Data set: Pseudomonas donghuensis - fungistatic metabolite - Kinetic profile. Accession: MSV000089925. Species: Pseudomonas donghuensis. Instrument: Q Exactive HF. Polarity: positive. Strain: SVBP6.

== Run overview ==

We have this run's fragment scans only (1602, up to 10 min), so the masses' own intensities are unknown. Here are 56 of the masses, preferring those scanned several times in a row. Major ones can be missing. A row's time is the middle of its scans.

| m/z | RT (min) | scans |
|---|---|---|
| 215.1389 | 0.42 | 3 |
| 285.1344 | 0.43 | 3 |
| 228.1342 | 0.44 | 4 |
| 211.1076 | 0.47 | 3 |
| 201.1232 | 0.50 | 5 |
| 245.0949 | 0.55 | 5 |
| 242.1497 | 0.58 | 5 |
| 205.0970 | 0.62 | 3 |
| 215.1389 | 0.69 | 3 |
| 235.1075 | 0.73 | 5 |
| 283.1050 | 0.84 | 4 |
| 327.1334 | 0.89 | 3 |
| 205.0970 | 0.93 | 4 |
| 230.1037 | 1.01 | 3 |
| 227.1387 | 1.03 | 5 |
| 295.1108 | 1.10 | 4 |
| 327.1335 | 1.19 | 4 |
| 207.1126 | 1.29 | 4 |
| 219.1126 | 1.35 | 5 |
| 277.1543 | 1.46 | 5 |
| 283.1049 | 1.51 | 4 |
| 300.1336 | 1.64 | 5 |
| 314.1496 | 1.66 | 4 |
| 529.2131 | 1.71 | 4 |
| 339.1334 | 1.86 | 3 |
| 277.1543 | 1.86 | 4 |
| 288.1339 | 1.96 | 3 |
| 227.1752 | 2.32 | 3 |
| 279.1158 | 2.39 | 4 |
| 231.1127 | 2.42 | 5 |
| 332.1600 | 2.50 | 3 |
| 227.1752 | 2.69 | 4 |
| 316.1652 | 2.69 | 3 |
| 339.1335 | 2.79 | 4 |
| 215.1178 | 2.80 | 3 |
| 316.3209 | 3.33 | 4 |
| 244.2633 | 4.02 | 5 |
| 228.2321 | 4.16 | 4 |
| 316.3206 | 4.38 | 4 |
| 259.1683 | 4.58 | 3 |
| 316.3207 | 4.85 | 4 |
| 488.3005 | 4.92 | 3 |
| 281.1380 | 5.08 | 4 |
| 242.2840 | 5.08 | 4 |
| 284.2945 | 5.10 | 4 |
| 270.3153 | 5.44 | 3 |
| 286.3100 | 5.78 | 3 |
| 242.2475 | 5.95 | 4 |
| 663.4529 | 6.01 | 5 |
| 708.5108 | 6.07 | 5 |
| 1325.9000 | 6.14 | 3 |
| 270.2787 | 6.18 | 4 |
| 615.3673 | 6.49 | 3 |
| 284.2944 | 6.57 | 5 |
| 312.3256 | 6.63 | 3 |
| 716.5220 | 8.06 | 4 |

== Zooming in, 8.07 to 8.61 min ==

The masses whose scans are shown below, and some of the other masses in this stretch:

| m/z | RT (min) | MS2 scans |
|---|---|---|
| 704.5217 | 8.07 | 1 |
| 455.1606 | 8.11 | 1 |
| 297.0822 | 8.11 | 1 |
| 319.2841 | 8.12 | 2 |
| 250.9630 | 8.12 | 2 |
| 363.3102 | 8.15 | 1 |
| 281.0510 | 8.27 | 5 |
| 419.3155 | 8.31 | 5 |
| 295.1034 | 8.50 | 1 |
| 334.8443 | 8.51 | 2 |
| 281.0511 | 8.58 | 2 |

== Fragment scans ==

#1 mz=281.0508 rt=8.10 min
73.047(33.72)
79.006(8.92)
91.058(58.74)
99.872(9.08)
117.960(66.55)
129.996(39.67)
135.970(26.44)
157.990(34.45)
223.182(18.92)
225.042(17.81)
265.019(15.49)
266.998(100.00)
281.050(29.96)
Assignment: Reads as siloxane background ion. This scan alone may not settle the call. Estimated probability 0.93.

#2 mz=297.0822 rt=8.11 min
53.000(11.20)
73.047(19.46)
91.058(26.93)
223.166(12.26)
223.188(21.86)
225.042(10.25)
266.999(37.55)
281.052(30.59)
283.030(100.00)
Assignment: Probably not a sample metabolite as such: iron adduct ion, FeC10H25O4S+. Estimated probability 0.68.

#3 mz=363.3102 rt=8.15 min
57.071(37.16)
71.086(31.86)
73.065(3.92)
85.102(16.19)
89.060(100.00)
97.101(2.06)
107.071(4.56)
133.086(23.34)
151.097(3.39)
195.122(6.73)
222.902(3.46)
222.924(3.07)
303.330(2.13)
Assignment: [M+H]+ of C20H42O5: 3,6,9,12-Tetraoxatetracosan-1-ol, CCCCCCCCCCCCOCCOCCOCCOCCO, or an isomer much like it. Estimated probability 0.95. Class: Organooxygen compounds.
Ranked candidates for C20H42O5 [M+H]+: 3,6,9,12-Tetraoxatetracosan-1-ol, CCCCCCCCCCCCOCCOCCOCCOCCO 45%; something else 55%
Peak formulas, by exact mass: 57.071 = C4H9+; 71.086 = C5H11+; 85.102 = C6H13+; 107.071 = C4H11O3+

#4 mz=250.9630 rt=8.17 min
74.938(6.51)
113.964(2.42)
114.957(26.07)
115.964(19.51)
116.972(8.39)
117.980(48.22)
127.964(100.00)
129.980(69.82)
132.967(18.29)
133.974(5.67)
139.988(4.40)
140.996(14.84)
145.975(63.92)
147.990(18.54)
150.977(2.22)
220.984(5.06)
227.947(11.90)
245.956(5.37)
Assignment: Reads as inorganic or metal-containing ion. Estimated probability 0.80.

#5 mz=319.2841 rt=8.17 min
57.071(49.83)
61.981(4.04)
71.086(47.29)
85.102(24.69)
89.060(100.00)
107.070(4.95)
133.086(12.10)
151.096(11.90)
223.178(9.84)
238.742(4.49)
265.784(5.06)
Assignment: C18H39O4+; most likely C18H38O4 as [M+H]+. No structure assigned. Estimated probability 0.98. Class: Organooxygen compounds.
Peak formulas, by exact mass: 57.071 = C4H9+; 71.086 = C5H11+; 85.102 = C6H13+; 107.070 = C4H11O3+; 151.096 = C6H15O4+ (loss of C12H24)

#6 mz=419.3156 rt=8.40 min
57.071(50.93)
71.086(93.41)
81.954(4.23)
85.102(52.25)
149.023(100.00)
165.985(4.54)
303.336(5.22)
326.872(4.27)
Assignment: C26H43O4+; most likely C26H42O4 as [M+H]+. No structure assigned. Estimated probability 0.98. Class: Benzene and substituted derivatives.
Peak formulas, by exact mass: 57.071 = C4H9+; 71.086 = C5H11+; 85.102 = C6H13+; 149.023 = C8H5O3+

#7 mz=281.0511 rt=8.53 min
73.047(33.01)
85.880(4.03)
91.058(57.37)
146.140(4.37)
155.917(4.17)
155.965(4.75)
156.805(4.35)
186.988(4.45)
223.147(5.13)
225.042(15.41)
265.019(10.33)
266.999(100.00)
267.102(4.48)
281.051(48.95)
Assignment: Reads as siloxane background ion. Estimated probability 0.95.

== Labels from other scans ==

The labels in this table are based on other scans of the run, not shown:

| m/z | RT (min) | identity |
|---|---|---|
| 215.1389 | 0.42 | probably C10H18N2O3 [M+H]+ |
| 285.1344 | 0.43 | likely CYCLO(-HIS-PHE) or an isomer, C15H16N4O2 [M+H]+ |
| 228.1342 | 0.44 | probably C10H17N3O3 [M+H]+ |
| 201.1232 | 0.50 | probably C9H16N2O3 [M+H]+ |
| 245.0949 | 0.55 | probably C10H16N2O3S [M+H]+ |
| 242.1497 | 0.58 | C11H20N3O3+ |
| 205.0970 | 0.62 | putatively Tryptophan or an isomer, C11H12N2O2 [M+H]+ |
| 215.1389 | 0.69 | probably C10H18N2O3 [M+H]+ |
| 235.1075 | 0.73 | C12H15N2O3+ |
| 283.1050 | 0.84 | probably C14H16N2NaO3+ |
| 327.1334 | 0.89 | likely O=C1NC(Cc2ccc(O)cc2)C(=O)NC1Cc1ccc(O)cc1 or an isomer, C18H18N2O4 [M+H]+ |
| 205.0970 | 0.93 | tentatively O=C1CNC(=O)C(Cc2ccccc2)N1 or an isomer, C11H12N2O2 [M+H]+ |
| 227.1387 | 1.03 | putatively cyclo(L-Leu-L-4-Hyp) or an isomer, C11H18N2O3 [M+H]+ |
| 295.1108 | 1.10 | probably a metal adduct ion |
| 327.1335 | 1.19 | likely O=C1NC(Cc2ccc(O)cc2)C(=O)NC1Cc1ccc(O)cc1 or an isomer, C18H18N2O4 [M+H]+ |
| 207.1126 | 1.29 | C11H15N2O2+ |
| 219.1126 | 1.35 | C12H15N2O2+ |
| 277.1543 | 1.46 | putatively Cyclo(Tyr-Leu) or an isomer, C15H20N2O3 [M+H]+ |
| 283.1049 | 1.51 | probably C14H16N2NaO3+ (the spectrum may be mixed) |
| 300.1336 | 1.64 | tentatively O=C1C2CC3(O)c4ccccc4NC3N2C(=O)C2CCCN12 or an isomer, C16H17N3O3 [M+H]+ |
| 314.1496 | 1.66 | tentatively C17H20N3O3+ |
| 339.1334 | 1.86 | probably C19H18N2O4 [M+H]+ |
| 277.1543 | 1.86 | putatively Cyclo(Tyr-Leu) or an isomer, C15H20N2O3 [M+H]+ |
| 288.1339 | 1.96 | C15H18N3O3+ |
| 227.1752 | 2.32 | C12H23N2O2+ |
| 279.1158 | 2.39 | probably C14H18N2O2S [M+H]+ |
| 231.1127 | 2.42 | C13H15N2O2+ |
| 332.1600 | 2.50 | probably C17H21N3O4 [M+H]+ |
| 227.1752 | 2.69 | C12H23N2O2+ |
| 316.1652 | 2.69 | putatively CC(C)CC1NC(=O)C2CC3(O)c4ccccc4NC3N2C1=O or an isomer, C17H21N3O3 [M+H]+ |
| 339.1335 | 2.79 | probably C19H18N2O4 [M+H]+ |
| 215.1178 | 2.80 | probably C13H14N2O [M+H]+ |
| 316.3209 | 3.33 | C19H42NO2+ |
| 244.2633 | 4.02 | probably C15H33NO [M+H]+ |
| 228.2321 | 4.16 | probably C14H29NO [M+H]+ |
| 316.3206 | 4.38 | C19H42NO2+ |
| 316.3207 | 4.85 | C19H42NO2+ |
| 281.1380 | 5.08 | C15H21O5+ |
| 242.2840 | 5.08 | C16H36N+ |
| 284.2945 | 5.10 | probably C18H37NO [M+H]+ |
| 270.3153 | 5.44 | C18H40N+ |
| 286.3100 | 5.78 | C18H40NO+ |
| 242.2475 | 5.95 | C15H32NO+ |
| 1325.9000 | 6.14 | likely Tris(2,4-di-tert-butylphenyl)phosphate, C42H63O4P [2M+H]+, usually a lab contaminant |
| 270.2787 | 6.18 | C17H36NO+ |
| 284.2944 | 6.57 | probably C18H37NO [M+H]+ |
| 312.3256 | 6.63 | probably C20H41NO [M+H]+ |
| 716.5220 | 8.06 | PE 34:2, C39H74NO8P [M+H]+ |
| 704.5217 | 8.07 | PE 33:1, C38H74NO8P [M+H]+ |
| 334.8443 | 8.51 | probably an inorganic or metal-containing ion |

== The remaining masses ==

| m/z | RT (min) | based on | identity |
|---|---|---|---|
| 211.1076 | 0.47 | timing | probably [M+H-NH3]+ of the molecule that gives 228.1342 (C10H17N3O3) |
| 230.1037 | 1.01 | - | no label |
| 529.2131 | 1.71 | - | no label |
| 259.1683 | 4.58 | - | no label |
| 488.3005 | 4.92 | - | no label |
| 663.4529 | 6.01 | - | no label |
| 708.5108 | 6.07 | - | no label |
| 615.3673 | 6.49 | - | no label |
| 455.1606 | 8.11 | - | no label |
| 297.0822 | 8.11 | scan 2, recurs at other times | probably an iron adduct ion (perhaps background, or a peak's tail) |
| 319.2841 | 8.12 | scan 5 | probably C18H38O4 [M+H]+ |
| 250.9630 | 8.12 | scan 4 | probably an inorganic or metal-containing ion |
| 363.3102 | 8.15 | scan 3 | 3,6,9,12-Tetraoxatetracosan-1-ol or an isomer, C20H42O5 [M+H]+, usually a lab contaminant |
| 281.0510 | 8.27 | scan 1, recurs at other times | probably a siloxane background ion (perhaps background, or a peak's tail) |
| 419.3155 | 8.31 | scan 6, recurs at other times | probably C26H42O4 [M+H]+ (perhaps background, or a peak's tail) |
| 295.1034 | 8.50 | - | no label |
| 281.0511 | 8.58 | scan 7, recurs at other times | probably a siloxane background ion (perhaps background, or a peak's tail) |

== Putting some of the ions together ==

- At 0.44 min, 2 masses probably come from one molecule, C10H17N3O3: 228.1342 [M+H]+ and 211.1076 [M+H-NH3]+.